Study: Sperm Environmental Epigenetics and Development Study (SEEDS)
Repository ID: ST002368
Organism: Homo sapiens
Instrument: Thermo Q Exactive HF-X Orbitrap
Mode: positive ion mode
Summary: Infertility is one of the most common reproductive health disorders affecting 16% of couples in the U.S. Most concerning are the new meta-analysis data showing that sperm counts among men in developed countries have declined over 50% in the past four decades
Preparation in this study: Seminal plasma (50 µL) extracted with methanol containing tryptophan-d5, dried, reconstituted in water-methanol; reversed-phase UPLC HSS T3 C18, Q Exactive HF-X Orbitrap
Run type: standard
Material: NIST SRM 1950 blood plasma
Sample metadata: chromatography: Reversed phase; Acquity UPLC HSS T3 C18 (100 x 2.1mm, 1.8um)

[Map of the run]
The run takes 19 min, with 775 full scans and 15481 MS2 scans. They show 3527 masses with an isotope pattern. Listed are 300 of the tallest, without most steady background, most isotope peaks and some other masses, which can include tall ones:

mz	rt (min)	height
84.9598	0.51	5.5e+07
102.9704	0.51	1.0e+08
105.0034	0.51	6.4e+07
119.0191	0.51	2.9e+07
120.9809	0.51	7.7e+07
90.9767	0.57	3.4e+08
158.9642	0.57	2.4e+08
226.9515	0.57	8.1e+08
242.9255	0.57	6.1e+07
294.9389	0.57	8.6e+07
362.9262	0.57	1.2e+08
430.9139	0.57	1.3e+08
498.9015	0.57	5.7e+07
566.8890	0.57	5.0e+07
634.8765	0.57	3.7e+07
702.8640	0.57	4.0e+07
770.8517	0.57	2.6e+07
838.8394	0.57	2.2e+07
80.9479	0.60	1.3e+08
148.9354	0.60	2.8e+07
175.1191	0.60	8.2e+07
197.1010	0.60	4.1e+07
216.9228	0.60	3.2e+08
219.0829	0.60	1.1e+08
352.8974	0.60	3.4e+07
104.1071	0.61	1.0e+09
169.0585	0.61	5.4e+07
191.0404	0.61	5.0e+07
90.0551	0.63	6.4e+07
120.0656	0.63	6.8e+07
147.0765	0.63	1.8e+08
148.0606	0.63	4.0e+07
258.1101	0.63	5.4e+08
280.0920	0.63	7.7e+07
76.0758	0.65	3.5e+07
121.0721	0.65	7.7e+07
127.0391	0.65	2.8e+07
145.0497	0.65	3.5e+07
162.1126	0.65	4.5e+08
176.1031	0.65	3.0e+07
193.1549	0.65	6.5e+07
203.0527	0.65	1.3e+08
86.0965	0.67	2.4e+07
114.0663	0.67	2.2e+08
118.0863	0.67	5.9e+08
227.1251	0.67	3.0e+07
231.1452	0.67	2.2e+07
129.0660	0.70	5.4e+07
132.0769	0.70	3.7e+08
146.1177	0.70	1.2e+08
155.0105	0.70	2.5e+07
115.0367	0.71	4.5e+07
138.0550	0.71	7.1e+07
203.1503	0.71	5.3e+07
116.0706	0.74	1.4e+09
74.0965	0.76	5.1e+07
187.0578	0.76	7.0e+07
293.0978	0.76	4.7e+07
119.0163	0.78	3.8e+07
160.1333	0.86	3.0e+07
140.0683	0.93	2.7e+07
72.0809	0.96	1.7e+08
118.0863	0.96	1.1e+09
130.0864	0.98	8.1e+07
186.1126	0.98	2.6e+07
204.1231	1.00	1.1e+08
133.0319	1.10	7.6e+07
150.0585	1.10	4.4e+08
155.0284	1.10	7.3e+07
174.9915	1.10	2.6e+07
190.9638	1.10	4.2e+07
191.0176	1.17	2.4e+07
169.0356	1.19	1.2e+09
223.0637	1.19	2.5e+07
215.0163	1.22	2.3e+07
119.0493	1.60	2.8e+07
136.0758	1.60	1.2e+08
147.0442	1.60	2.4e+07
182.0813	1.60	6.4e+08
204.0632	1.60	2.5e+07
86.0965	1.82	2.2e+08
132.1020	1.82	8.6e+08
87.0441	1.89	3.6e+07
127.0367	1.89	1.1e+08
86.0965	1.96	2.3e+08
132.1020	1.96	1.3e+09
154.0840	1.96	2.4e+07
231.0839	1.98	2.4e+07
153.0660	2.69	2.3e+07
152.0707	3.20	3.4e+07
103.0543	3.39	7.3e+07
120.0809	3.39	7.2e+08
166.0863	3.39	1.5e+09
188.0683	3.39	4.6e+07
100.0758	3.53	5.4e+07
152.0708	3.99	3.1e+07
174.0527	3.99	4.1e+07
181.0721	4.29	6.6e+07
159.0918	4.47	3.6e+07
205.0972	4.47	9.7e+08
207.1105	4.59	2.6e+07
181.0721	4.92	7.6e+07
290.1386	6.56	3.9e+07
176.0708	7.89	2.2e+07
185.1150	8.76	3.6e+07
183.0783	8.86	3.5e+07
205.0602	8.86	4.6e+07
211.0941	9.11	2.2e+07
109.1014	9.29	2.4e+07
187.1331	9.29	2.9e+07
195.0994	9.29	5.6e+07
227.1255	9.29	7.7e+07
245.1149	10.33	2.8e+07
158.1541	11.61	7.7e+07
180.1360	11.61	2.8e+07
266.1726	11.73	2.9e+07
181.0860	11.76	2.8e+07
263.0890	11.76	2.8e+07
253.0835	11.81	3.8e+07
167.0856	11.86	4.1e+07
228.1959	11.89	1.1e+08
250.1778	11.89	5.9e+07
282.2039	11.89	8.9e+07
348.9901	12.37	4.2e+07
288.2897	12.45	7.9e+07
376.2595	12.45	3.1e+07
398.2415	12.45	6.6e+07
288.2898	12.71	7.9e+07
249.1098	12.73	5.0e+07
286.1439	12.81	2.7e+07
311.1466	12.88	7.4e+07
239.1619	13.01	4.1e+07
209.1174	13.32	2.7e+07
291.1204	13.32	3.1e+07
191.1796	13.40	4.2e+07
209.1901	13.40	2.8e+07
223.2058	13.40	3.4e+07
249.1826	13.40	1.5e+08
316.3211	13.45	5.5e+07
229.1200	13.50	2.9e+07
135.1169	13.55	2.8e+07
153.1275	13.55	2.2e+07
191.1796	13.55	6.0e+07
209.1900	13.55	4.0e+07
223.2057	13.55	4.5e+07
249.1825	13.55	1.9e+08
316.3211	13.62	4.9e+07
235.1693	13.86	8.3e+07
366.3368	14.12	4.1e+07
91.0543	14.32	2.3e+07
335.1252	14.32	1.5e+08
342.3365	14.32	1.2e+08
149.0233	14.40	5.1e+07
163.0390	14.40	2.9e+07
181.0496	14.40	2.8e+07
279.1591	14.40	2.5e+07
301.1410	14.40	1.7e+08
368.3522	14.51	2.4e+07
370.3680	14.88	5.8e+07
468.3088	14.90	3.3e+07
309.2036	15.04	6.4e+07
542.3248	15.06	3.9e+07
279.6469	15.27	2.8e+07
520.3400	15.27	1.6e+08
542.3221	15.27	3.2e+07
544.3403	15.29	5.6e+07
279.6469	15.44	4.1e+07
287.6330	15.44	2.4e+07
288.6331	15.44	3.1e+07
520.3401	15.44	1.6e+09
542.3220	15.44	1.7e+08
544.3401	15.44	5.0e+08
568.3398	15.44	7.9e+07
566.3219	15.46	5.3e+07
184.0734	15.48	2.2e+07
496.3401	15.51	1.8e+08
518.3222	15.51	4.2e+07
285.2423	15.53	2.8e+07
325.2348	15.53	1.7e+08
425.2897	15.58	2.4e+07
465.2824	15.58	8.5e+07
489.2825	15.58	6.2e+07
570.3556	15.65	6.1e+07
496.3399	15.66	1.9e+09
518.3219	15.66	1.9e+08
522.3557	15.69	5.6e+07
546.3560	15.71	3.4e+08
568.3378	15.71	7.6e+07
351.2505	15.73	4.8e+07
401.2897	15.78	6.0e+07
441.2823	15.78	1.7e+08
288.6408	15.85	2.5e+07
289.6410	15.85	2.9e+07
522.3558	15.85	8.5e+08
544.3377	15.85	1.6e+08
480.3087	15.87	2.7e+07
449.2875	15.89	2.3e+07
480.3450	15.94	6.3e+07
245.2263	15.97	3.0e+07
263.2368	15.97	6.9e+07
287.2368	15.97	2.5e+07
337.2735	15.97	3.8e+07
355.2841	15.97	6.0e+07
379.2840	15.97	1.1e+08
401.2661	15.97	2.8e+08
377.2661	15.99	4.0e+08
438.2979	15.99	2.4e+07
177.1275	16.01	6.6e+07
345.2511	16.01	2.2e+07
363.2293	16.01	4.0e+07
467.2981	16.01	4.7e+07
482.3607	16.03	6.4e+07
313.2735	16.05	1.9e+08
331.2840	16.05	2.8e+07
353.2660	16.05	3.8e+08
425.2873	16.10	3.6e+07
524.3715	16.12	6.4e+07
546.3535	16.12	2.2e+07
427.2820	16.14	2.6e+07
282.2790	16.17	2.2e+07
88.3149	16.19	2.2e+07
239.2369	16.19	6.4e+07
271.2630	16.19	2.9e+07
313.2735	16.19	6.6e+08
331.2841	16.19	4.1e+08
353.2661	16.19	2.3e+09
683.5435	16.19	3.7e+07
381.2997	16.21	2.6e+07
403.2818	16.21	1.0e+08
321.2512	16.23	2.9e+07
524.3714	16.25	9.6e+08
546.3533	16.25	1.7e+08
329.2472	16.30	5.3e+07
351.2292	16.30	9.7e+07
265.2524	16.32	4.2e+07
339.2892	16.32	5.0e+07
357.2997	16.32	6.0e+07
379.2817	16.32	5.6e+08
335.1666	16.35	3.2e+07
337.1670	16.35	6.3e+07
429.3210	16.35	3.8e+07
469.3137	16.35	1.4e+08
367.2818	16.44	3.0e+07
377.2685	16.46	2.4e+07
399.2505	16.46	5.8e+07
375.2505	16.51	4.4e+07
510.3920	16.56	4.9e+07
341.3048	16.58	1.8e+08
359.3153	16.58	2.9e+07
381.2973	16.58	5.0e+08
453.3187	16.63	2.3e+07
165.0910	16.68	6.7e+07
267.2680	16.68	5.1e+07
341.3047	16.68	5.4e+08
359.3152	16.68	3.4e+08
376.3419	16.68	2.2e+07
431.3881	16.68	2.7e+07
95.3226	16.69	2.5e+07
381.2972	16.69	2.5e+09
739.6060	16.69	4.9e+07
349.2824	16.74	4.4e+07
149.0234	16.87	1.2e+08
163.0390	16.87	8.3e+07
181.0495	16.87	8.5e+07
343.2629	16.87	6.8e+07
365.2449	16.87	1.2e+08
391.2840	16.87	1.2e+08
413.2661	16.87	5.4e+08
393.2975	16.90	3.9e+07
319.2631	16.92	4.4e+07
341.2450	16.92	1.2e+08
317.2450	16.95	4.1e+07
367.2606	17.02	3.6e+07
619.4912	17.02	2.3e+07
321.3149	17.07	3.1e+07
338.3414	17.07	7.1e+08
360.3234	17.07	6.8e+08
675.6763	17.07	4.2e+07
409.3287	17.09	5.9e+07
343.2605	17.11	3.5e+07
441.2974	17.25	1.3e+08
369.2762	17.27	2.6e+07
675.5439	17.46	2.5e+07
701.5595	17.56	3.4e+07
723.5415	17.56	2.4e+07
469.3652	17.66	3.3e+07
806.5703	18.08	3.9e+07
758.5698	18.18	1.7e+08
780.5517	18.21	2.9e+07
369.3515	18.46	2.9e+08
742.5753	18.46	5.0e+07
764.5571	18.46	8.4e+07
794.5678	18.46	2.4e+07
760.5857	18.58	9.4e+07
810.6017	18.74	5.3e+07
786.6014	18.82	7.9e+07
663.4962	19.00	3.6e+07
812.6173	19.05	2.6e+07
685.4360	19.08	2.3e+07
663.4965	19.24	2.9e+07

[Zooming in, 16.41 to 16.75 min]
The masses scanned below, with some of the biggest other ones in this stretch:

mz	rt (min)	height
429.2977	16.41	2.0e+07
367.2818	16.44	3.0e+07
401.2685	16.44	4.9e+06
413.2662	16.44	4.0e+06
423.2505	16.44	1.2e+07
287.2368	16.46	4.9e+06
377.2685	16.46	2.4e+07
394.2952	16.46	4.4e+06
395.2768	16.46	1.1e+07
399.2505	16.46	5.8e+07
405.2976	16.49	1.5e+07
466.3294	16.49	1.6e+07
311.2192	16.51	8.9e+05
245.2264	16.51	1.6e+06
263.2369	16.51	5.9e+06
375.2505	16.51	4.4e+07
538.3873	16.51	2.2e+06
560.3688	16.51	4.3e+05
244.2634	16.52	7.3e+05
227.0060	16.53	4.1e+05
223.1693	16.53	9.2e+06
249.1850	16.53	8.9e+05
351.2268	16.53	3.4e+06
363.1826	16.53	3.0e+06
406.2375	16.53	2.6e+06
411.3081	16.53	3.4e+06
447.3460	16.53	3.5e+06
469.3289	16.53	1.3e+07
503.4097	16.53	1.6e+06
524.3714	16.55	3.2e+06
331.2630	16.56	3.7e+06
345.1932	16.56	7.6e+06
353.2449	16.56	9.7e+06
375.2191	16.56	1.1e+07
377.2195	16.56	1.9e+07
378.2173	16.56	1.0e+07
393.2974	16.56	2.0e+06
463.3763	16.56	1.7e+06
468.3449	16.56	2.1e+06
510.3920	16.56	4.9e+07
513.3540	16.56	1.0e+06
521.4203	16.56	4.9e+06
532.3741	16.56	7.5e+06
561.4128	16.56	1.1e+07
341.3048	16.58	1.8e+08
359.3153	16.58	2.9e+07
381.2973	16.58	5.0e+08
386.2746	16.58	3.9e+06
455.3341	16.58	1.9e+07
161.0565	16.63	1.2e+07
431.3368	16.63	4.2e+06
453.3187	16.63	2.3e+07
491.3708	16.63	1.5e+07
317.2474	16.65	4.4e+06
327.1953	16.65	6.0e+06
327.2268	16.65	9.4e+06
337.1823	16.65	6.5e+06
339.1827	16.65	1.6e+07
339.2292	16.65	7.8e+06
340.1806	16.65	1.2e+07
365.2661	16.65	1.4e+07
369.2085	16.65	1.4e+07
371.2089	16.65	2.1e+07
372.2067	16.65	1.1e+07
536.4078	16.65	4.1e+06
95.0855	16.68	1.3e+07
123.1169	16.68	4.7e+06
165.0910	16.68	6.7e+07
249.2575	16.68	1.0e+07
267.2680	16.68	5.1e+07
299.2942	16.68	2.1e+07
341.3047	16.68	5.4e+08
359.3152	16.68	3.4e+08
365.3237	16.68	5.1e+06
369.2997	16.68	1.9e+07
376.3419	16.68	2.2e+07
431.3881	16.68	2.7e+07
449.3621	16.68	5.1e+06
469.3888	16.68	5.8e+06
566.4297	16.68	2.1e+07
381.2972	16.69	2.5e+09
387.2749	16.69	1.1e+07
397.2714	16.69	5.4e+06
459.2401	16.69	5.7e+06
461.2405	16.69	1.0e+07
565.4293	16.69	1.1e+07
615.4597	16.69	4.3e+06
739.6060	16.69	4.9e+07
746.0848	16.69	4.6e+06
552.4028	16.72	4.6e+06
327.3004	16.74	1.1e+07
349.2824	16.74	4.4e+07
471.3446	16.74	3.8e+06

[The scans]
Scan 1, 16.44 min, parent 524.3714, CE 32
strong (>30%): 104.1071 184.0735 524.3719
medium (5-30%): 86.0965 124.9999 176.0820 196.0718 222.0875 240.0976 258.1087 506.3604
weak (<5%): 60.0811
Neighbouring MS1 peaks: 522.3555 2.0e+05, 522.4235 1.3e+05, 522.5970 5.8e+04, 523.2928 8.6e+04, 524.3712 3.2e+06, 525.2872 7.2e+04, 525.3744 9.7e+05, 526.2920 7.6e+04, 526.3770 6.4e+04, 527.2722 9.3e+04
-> Level 3: LPC 18:0 | C26H54NO7P | [M+H]+. Branching and the place of the chain on the backbone are not determined.
Peak formulas, by exact mass: 86.0965 = C5H12N+; 104.1071 = C5H14NO+; 124.9999 = C2H6O4P+; 184.0735 = C5H15NO4P+; 506.3604 = C26H53NO6P+; 524.3719 = C26H55NO7P+ precursor

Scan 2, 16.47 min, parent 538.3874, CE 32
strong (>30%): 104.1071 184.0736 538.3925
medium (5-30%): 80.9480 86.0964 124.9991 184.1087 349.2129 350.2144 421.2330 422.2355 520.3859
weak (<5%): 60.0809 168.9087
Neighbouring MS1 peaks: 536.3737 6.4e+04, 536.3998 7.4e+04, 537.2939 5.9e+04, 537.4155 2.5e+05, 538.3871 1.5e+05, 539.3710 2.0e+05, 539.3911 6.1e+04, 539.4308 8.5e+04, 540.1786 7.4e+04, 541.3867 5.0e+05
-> Lipid: LPC 19:0 (C27H56NO7P, [M+H]+).
Peak formulas, by exact mass: 60.0809 = C3H10N+; 86.0964 = C5H12N+; 104.1071 = C5H14NO+; 124.9991 = C2H6O4P+; 184.0736 = C5H15NO4P+; 349.2129 = C17H34O5P+; 538.3925 = C27H57NO7P+ precursor

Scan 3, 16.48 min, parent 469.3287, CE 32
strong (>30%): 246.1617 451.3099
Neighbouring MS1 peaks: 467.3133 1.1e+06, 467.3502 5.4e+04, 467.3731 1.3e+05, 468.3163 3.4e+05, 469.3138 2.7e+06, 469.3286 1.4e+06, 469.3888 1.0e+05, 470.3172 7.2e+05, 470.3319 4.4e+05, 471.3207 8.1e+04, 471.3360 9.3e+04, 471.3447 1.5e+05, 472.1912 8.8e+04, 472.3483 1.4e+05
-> Ion formula C28H46NaO4+; adduct and structure open. Another ion of the same compound would help confirm this. Estimated probability 0.96.
Peak formulas, by exact mass: 246.1617 = C16H22O2+•

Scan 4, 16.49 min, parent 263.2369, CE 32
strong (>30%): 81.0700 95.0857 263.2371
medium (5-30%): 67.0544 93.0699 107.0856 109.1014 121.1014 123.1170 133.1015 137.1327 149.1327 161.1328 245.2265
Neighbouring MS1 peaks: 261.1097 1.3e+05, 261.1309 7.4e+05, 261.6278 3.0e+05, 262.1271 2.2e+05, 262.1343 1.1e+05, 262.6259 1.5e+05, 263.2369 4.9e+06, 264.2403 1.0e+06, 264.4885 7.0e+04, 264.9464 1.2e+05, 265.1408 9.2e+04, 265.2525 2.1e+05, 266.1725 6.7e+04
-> Ion formula C18H31O+; adduct and structure open. Estimated probability 1.00. Likely class: Fatty Acyls.
Peak formulas, by exact mass: 67.0544 = C5H7+; 81.0700 = C6H9+; 93.0699 = C7H9+; 95.0857 = C7H11+; 107.0856 = C8H11+; 109.1014 = C8H13+; 121.1014 = C9H13+; 123.1170 = C9H15+; 133.1015 = C10H13+; 137.1327 = C10H17+; 149.1327 = C11H17+; 161.1328 = C12H17+; 245.2265 = C18H29+; 263.2371 = C18H31O+ precursor

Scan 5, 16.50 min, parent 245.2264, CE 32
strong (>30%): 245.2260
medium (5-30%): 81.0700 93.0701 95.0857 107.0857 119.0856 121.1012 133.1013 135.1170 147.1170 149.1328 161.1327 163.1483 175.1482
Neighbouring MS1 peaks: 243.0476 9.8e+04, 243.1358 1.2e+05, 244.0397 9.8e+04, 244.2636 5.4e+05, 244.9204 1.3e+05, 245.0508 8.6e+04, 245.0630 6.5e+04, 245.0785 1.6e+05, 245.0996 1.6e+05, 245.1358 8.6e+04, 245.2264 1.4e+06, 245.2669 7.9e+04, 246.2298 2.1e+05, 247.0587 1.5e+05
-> Ion formula C18H29+; adduct and structure open. Estimated probability 1.00.
Peak formulas, by exact mass: 81.0700 = C6H9+; 93.0701 = C7H9+; 95.0857 = C7H11+; 107.0857 = C8H11+; 119.0856 = C9H11+; 121.1012 = C9H13+; 133.1013 = C10H13+; 135.1170 = C10H15+; 147.1170 = C11H15+; 149.1328 = C11H17+; 161.1327 = C12H17+; 163.1483 = C12H19+; 175.1482 = C13H19+; 245.2260 = C18H29+ precursor

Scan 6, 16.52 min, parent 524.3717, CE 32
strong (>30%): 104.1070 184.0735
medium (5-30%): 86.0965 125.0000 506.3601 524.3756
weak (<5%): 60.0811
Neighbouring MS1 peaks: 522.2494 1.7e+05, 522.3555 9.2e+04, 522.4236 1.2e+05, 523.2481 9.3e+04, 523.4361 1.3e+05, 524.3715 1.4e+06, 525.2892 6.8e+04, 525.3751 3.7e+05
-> LPC 18:0, C26H54NO7P, [M+H]+; lysophosphatidylcholine by its class-specific fragments.
Peak formulas, by exact mass: 86.0965 = C5H12N+; 104.1070 = C5H14NO+; 125.0000 = C2H6O4P+; 184.0735 = C5H15NO4P+; 506.3601 = C26H53NO6P+; 524.3756 = C26H55NO7P+ precursor

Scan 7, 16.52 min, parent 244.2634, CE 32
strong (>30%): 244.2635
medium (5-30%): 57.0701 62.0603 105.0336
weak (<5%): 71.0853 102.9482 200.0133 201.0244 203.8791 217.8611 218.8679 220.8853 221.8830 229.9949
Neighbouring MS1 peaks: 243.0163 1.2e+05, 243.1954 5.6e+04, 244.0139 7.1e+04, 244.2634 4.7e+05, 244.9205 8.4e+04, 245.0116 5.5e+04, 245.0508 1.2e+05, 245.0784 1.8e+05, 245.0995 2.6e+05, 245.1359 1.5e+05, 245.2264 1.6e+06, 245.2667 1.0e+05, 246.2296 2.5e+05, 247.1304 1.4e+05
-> Likely formula C15H33NO ([M+H]+, ion C15H34NO+).

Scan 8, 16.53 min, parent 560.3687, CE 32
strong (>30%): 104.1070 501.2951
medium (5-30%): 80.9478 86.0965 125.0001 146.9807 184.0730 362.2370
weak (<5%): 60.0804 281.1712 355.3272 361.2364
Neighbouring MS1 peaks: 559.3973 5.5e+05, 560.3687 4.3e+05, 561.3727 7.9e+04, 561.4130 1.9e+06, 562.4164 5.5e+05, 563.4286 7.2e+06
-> Comes out with scan 2, and together they fit one molecule, C27H56NO7P, as [M+H]+ there and [M+Na]+ here. Probably LPC 19:0, C27H56NO7P, as [M+Na]+. Estimated probability 0.88.
Peak formulas, by exact mass: 86.0965 = C5H12N+; 104.1070 = C5H14NO+; 501.2951 = C24H47NaO7P+

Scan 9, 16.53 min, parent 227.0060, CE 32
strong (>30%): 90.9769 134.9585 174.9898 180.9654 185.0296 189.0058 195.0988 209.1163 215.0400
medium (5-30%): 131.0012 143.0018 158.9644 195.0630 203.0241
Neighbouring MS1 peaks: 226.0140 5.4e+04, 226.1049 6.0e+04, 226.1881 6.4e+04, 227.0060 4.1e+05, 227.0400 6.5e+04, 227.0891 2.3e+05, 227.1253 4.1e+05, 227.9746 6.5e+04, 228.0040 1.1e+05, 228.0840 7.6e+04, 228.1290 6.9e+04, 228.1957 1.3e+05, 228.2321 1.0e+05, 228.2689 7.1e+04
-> Reads as nickel adduct ion (NiC6H12NO3Na+). Estimated probability 0.52. The spectrum may be mixed.

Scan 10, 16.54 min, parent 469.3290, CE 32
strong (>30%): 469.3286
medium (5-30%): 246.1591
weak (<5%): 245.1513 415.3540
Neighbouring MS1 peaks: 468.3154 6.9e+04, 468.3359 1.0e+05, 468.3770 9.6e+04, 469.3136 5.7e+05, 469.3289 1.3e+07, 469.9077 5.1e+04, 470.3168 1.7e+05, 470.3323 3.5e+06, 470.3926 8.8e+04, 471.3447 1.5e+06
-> Ion formula C28H46NaO4+; adduct and structure open. Another ion of the same compound would help confirm this. Estimated probability 0.95.
Peak formulas, by exact mass: 245.1513 = C14H22NaO2+; 469.3286 = C28H46NaO4+ precursor

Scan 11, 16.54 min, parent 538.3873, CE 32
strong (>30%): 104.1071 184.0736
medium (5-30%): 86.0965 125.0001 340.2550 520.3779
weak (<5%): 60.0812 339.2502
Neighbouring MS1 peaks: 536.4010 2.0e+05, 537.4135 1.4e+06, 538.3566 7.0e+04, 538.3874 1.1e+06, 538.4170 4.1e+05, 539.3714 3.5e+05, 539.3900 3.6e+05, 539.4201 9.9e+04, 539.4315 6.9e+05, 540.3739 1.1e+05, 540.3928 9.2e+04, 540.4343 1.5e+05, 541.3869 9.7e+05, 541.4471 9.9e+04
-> lysophosphatidylcholine; LPC 19:0; C27H56NO7P; [M+H]+.
Peak formulas, by exact mass: 86.0965 = C5H12N+; 104.1071 = C5H14NO+; 125.0001 = C2H6O4P+; 184.0736 = C5H15NO4P+; 520.3779 = C27H55NO6P+

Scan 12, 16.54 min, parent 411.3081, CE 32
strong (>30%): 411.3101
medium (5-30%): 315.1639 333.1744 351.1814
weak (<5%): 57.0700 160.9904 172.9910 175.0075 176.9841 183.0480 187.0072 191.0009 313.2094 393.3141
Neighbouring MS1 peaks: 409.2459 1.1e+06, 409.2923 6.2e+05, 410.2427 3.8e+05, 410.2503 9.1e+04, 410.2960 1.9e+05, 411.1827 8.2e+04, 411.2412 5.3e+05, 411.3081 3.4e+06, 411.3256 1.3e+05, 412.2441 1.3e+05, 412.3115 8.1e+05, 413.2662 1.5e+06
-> Small ions: 57.0700 C4H9+.

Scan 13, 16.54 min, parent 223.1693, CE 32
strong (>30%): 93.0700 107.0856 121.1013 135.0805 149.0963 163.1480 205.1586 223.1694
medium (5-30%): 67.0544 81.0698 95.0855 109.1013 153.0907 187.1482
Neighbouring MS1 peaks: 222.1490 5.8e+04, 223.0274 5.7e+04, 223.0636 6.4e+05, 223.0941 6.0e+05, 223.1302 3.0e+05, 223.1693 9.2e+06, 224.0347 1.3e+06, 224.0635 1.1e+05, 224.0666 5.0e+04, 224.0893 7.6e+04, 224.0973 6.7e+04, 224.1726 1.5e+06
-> Ion formula C14H23O2+; adduct and structure open. Estimated probability 1.00.
Peak formulas, by exact mass: 67.0544 = C5H7+; 81.0698 = C6H9+; 93.0700 = C7H9+; 95.0855 = C7H11+; 107.0856 = C8H11+; 109.1013 = C8H13+; 121.1013 = C9H13+; 135.0805 = C9H11O+; 149.0963 = C10H13O+; 153.0907 = C9H13O2+; 163.1480 = C12H19+; 187.1482 = C14H19+; 205.1586 = C14H21O+; 223.1694 = C14H23O2+ precursor

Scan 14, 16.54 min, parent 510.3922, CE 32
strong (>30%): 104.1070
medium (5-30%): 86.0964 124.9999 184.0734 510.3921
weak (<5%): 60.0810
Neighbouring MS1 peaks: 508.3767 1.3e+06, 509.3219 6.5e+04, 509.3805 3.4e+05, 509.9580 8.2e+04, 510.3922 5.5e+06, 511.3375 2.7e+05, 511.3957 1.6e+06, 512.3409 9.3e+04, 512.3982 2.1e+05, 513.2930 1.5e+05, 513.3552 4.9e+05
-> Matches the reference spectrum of LPC O-18:0: C26H56NO6P, ion [M+H]+. Belongs to ether lysophosphatidylcholine.
Peak formulas, by exact mass: 60.0810 = C3H10N+; 86.0964 = C5H12N+; 104.1070 = C5H14NO+; 124.9999 = C2H6O4P+; 184.0734 = C5H15NO4P+; 510.3921 = C26H57NO6P+ precursor

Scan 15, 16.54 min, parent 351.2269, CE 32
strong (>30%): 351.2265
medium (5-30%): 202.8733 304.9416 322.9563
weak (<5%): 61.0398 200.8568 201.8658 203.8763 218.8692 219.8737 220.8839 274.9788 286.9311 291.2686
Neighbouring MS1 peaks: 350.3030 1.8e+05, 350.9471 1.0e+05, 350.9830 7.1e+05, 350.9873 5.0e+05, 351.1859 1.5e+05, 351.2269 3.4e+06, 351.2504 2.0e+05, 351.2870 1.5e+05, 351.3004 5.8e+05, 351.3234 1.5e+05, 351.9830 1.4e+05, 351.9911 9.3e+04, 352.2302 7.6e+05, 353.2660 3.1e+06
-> No confident match or formula.

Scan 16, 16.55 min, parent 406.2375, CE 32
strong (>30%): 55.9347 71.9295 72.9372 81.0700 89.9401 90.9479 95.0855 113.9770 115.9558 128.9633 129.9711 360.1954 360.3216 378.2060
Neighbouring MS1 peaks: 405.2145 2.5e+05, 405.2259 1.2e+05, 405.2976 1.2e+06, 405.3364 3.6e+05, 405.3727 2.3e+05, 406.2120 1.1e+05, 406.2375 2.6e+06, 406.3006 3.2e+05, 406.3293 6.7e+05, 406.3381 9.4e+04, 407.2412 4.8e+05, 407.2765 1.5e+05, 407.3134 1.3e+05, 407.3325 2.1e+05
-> Reads as iron adduct ion (FeC18H39N4ONa+). Estimated probability 0.86.

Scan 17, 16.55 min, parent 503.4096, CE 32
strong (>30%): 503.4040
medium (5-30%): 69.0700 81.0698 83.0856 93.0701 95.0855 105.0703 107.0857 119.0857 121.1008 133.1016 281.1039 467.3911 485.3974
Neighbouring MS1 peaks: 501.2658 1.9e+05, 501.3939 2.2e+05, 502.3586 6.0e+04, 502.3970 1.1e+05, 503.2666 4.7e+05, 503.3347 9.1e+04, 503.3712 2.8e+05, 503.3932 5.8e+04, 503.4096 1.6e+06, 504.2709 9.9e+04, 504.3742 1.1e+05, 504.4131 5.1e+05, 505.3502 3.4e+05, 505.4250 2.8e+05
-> Small ions: 133.1016 C10H13+, 121.1008 C9H13+, 119.0857 C9H11+, 107.0857 C8H11+, 105.0703 C8H9+, 95.0855 C7H11+, 93.0701 C7H9+, 83.0856 C6H11+, 81.0698 C6H9+, 69.0700 C5H9+.

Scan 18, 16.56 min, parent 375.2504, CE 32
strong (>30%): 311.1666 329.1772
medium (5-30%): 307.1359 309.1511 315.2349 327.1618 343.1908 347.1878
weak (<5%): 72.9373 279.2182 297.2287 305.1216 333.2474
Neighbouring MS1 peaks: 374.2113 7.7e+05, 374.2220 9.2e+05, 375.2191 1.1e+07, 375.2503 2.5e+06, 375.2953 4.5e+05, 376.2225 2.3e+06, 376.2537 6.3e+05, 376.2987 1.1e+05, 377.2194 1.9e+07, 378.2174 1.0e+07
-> Tentative composition C21H36NaO4+. Another ion of the same compound would help confirm this. Much of the strong signal is not assigned to this ion. The spectrum may be mixed.

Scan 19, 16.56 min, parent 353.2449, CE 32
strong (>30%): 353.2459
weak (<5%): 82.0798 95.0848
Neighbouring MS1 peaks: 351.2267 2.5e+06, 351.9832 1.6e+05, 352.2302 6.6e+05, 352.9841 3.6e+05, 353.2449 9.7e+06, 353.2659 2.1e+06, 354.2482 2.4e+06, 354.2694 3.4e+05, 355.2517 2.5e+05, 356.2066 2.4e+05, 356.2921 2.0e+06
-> Ion formula C22H34NaO2+; adduct and structure open. Another ion of the same compound would help confirm this. Estimated probability 0.98.
Peak formulas, by exact mass: 95.0848 = C7H11+; 353.2459 = C22H34NaO2+ precursor

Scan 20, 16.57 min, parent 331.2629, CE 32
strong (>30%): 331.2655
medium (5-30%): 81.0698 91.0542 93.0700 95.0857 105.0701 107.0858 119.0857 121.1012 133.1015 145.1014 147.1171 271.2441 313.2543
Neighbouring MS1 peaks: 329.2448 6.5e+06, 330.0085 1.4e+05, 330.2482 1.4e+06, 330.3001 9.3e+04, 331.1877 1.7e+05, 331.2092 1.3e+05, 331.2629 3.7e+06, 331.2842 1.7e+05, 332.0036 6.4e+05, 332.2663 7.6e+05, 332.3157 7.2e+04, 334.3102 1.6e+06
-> [M+H]+ of C22H34O2. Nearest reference: FA 22:5; the fit is partial. Alternative with the same formula: FA 20:5 ethyl ester. Class: fatty acid.
Peak formulas, by exact mass: 81.0698 = C6H9+; 91.0542 = C7H7+; 93.0700 = C7H9+; 95.0857 = C7H11+; 105.0701 = C8H9+; 107.0858 = C8H11+; 119.0857 = C9H11+; 121.1012 = C9H13+; 133.1015 = C10H13+; 145.1014 = C11H13+; 147.1171 = C11H15+; 331.2655 = C22H35O2+ precursor

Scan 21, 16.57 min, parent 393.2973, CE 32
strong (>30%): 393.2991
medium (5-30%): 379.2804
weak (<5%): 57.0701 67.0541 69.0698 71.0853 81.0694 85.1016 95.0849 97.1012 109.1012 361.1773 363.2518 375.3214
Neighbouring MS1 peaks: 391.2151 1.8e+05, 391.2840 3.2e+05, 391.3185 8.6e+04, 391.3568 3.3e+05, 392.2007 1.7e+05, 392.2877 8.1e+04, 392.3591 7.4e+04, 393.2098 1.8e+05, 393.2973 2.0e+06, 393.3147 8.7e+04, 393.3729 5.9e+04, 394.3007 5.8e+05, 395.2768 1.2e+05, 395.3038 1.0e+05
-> Tentative composition C24H41O4+. Estimated probability 0.59.
Peak formulas, by exact mass: 57.0701 = C4H9+; 67.0541 = C5H7+; 69.0698 = C5H9+; 71.0853 = C5H11+; 81.0694 = C6H9+; 85.1016 = C6H13+; 95.0849 = C7H11+; 97.1012 = C7H13+; 109.1012 = C8H13+; 393.2991 = C24H41O4+ precursor

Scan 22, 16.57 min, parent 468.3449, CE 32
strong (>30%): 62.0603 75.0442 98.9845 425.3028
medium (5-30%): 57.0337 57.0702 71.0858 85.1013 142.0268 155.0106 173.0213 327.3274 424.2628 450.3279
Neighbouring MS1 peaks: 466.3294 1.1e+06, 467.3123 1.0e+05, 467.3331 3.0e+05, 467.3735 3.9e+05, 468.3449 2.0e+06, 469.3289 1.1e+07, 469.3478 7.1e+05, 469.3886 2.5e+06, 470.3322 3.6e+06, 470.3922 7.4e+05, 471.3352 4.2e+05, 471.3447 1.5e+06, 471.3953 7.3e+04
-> Tentatively the lipid LPE O-18:0 (C23H50NO6P, [M+H]+). Estimated probability 0.69.
Peak formulas, by exact mass: 57.0337 = C3H5O+; 57.0702 = C4H9+; 62.0603 = C2H8NO+; 71.0858 = C5H11+; 75.0442 = C3H7O2+; 85.1013 = C6H13+; 98.9845 = H4O4P+; 142.0268 = C2H9NO4P+; 155.0106 = C3H8O5P+; 173.0213 = C3H10O6P+; 425.3028 = C21H46O6P+

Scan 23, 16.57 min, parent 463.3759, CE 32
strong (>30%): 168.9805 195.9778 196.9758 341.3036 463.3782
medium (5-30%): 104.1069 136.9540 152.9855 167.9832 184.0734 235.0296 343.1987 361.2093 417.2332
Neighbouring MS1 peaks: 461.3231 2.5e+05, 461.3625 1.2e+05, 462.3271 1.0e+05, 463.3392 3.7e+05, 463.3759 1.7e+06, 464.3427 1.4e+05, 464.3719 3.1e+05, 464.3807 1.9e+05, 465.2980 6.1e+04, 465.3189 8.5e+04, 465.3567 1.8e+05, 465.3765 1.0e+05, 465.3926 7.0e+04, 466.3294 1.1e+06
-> Small ions: 104.1069 C5H14NO+.

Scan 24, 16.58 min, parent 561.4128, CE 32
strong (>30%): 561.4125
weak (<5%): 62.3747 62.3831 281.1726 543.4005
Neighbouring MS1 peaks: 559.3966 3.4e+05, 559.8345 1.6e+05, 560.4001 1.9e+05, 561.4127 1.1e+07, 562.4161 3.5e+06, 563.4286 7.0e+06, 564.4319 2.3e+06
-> Tentative composition C32H58NaO6+.

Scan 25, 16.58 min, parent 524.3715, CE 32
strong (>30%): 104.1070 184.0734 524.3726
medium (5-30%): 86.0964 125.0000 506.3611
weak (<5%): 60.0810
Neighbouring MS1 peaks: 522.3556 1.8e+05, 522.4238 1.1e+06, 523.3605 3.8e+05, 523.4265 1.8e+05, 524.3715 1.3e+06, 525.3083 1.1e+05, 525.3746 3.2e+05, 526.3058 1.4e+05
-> Fragments are those of a lysophosphatidylcholine. Mass fits LPC 18:0, C26H54NO7P, as [M+H]+.
Peak formulas, by exact mass: 86.0964 = C5H12N+; 104.1070 = C5H14NO+; 125.0000 = C2H6O4P+; 184.0734 = C5H15NO4P+; 506.3611 = C26H53NO6P+; 524.3726 = C26H55NO7P+ precursor

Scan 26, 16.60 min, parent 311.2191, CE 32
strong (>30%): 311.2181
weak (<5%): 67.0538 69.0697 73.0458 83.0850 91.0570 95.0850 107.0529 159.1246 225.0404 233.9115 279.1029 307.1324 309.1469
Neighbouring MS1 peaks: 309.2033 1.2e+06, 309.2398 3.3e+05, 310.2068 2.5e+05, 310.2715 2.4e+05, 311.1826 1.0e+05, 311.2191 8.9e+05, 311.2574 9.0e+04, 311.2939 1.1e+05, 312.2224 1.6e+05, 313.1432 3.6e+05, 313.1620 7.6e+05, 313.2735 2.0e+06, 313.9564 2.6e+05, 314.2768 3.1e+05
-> Reads as magnesium adduct ion (MgC18H32ONa+). This scan alone may not settle the call. Estimated probability 0.95.

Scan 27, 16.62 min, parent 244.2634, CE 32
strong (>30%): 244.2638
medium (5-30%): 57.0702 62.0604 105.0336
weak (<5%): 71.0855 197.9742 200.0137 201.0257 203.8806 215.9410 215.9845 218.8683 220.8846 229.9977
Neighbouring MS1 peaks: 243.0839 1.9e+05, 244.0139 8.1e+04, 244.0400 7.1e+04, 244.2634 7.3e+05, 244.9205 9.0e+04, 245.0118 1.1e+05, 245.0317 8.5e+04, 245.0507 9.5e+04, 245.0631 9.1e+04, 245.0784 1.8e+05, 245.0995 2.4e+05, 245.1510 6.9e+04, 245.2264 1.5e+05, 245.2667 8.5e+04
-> Likely formula C15H33NO ([M+H]+, ion C15H34NO+).

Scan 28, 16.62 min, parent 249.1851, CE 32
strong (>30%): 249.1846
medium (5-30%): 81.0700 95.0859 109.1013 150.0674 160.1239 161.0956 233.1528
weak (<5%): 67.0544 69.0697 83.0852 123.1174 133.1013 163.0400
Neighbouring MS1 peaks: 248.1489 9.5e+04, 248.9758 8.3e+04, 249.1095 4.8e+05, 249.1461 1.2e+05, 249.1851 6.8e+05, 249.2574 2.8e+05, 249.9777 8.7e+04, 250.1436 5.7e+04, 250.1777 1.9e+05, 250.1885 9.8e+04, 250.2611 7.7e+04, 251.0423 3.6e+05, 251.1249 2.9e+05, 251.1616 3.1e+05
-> Likely formula C16H24O2 ([M+H]+, ion C16H25O2+). Estimated probability 0.84. The spectrum may be mixed.
Peak formulas, by exact mass: 67.0544 = C5H7+; 69.0697 = C5H9+; 81.0700 = C6H9+; 83.0852 = C6H11+; 95.0859 = C7H11+; 109.1013 = C8H13+; 123.1174 = C9H15+; 133.1013 = C10H13+; 150.0674 = C9H10O2+•; 160.1239 = C12H16+•; 161.0956 = C11H13O+; 233.1528 = C15H21O2+; 249.1846 = C16H25O2+ precursor

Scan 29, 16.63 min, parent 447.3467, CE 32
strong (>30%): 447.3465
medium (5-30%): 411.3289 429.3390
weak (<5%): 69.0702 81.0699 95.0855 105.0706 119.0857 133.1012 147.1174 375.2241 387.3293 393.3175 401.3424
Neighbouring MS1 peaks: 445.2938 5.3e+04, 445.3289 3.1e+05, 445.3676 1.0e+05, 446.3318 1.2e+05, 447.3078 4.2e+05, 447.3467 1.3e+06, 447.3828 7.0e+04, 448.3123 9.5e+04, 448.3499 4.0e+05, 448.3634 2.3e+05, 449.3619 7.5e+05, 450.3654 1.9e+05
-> Ion formula C28H47O4+; adduct and structure open. Estimated probability 0.98.
Peak formulas, by exact mass: 69.0702 = C5H9+; 81.0699 = C6H9+; 95.0855 = C7H11+; 105.0706 = C8H9+; 119.0857 = C9H11+; 133.1012 = C10H13+; 147.1174 = C11H15+; 401.3424 = C27H45O2+; 447.3465 = C28H47O4+ precursor

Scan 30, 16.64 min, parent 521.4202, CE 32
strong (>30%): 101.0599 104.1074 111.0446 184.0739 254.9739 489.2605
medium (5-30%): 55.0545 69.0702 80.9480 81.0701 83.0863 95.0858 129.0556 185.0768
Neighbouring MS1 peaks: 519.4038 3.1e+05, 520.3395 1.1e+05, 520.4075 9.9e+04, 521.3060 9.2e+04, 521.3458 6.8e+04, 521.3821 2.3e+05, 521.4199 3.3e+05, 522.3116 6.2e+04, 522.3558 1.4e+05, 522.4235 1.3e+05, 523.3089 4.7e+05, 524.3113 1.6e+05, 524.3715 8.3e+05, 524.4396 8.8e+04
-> Small ions: 111.0446 C6H7O2+, 104.1074 C5H14NO+, 101.0599 C5H9O2+, 95.0858 C7H11+, 81.0701 C6H9+, 69.0702 C5H9+, 55.0545 C4H7+. The spectrum may be mixed.

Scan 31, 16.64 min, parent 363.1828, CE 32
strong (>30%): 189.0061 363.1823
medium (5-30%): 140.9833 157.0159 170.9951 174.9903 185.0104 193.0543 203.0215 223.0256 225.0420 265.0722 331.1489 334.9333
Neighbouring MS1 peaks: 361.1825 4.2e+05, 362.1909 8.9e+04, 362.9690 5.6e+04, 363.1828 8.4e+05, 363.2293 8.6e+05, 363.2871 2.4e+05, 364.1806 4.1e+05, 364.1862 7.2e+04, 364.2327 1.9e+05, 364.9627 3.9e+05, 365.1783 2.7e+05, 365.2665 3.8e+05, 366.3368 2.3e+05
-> Likely metal adduct ion. This scan alone may not settle the call. Estimated probability 0.90. The spectrum may be mixed.

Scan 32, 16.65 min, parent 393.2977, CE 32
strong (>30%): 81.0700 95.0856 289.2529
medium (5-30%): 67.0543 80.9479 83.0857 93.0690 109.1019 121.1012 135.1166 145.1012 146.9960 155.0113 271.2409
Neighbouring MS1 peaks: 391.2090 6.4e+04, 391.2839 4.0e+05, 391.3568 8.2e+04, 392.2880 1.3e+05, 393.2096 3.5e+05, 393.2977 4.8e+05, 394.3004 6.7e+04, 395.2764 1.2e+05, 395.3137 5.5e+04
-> Small ions: 145.1012 C11H13+, 135.1166 C10H15+, 121.1012 C9H13+, 109.1019 C8H13+, 95.0856 C7H11+, 83.0857 C6H11+, 81.0700 C6H9+, 67.0543 C5H7+.

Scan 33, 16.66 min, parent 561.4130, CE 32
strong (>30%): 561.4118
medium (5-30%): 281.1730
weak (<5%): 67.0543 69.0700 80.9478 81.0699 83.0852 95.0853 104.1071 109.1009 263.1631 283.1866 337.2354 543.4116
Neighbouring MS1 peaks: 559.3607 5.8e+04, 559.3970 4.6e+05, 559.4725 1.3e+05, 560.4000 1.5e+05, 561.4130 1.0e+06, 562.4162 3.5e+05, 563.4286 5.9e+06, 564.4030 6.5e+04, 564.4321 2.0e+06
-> Tentative composition C32H58NaO6+. This scan alone may not settle the call. Estimated probability 0.70.
Peak formulas, by exact mass: 67.0543 = C5H7+; 69.0700 = C5H9+; 81.0699 = C6H9+; 83.0852 = C6H11+; 95.0853 = C7H11+; 109.1009 = C8H13+; 281.1730 = C14H26NaO4+; 337.2354 = C18H34NaO4+; 561.4118 = C32H58NaO6+ precursor

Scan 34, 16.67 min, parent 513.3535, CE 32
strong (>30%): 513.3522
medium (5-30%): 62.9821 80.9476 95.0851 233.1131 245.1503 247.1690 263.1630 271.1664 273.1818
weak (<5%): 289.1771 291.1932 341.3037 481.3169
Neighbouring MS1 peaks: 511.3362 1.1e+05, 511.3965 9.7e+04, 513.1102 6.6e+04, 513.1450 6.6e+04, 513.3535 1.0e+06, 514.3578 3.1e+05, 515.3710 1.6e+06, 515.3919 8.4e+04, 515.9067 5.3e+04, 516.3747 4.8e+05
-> Small ions: 95.0851 C7H11+.

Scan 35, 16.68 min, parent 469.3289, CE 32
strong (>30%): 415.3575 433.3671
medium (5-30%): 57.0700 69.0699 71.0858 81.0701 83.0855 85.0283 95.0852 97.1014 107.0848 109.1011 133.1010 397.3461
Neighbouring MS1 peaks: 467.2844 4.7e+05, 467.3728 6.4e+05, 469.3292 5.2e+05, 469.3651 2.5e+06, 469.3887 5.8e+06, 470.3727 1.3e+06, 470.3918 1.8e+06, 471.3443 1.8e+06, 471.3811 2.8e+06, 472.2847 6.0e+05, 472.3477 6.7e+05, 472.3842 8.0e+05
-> Tentative composition C28H46NaO4+. Another ion of the same compound would help confirm this. Estimated probability 0.76. The spectrum may be mixed.
Peak formulas, by exact mass: 57.0700 = C4H9+; 69.0699 = C5H9+; 71.0858 = C5H11+; 81.0701 = C6H9+; 83.0855 = C6H11+; 85.0283 = C4H5O2+; 95.0852 = C7H11+; 97.1014 = C7H13+; 107.0848 = C8H11+; 109.1011 = C8H13+; 133.1010 = C10H13+

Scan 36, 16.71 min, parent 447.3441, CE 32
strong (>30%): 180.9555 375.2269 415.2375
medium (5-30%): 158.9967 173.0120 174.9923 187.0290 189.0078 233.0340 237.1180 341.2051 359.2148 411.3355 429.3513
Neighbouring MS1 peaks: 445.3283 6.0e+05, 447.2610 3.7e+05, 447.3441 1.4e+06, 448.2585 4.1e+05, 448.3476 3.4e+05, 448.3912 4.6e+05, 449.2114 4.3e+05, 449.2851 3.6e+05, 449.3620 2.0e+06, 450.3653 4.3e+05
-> Not annotated.

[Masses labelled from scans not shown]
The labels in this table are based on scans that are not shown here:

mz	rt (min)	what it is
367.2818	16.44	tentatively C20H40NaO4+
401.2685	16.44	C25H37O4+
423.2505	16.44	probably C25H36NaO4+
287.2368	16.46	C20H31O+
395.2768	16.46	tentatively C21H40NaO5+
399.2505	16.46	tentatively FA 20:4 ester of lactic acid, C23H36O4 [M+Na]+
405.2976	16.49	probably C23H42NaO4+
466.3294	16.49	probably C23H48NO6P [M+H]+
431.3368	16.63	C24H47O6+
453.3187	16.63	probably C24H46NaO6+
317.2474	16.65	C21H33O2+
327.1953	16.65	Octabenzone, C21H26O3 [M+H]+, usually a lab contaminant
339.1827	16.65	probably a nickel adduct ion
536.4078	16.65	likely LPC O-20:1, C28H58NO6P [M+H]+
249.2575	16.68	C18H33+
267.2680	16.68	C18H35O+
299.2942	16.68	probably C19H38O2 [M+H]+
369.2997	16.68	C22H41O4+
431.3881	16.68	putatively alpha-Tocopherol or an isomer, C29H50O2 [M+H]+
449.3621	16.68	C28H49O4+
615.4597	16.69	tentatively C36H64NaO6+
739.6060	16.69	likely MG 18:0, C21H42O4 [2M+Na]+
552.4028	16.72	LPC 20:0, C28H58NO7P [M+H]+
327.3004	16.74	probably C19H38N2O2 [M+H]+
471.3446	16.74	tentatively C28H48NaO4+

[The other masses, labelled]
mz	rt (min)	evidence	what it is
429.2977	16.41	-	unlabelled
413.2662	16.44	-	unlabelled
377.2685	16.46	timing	probably [M+H]+ of the molecule that gives 399.2505 (tentatively FA 20:4 ester of lactic acid)
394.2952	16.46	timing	probably [M+NH4]+ of the molecule that gives 399.2505 (tentatively FA 20:4 ester of lactic acid)
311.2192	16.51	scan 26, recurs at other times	probably a magnesium adduct ion (perhaps background, or a peak's tail)
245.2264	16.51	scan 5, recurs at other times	C18H29+ (perhaps background, or a peak's tail)
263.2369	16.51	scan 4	C18H31O+
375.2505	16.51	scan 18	tentatively C21H36NaO4+ (the spectrum may be mixed)
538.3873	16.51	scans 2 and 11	LPC 19:0, C27H56NO7P [M+H]+
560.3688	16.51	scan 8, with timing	probably [M+Na]+ of the molecule that gives 538.3873 (LPC 19:0)
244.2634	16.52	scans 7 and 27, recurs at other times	probably C15H33NO [M+H]+ (perhaps background, or a peak's tail)
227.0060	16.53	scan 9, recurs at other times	probably a nickel adduct ion (perhaps background, or a peak's tail)
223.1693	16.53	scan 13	C14H23O2+
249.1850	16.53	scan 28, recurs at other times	probably C16H24O2 [M+H]+ (the spectrum may be mixed) (perhaps background, or a peak's tail)
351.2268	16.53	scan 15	unlabelled
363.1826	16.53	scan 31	probably a metal adduct ion
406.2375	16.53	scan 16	probably an iron adduct ion
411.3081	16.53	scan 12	unlabelled
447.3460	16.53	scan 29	C28H47O4+
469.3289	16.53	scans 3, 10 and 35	probably C28H46NaO4+
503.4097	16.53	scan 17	unlabelled
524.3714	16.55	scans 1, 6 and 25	LPC 18:0, C26H54NO7P [M+H]+
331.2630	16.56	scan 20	tentatively FA 22:5 or an isomer, C22H34O2 [M+H]+
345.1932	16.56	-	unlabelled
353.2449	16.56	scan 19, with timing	probably [M+Na]+ of the molecule that gives 331.2630 (tentatively FA 22:5 or an isomer)
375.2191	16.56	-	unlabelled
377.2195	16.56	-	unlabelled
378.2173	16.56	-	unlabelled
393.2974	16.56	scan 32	unlabelled
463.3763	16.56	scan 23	unlabelled
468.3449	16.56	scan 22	tentatively LPE O-18:0, C23H50NO6P [M+H]+
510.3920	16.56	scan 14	putatively LPC O-18:0, C26H56NO6P [M+H]+
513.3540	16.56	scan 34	unlabelled
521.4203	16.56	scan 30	unlabelled
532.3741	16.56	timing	probably [M+Na]+ of the molecule that gives 510.3920 (putatively LPC O-18:0)
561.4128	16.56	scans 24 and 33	tentatively C32H58NaO6+
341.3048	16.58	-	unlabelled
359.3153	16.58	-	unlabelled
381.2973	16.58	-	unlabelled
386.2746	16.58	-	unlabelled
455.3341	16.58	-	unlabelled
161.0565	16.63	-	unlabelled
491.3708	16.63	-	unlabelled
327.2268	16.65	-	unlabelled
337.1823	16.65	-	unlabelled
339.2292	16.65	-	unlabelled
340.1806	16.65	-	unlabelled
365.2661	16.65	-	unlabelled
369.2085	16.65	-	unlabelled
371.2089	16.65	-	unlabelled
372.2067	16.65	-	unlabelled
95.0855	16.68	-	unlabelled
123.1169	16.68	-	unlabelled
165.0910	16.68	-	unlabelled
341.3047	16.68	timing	probably [M+H-H2O]+ of the molecule that gives 739.6060 (likely MG 18:0)
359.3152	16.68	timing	probably [M+H]+ of the molecule that gives 739.6060 (likely MG 18:0)
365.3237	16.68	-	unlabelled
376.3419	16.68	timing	probably [M+NH4]+ of the molecule that gives 739.6060 (likely MG 18:0)
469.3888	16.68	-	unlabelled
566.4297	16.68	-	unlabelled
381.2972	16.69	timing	probably [M+Na]+ of the molecule that gives 739.6060 (likely MG 18:0)
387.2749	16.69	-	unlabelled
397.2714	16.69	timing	probably [M+K]+ of the molecule that gives 739.6060 (likely MG 18:0)
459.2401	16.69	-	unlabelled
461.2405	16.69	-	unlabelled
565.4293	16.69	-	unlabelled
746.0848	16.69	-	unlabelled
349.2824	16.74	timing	probably [M+Na]+ of the molecule that gives 327.3004 (C19H38N2O2)

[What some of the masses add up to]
- At 16.46 min, 3 masses probably come from one molecule, tentatively FA 20:4 ester of lactic acid (C23H36O4): 399.2505 [M+Na]+, 377.2685 [M+H]+ and 394.2952 [M+NH4]+.
- At 16.51 min, 2 masses probably come from one molecule, LPC 19:0 (C27H56NO7P): 538.3873 [M+H]+ and 560.3688 [M+Na]+.
- At 16.56 min, 2 masses probably come from one molecule, putatively LPC O-18:0 (C26H56NO6P): 510.3920 [M+H]+ and 532.3741 [M+Na]+.
- At 16.56 min, 2 masses probably come from one molecule, tentatively FA 22:5 or an isomer (C22H34O2): 331.2630 [M+H]+ and 353.2449 [M+Na]+.
- At 16.69 min, 6 masses probably come from one molecule, likely MG 18:0 (C21H42O4): 739.6060 [2M+Na]+, 359.3152 [M+H]+, 381.2972 [M+Na]+, 376.3419 [M+NH4]+, 397.2714 [M+K]+ and 341.3047 [M+H-H2O]+.
- At 16.74 min, 2 masses probably come from one molecule, C19H38N2O2: 327.3004 [M+H]+ and 349.2824 [M+Na]+.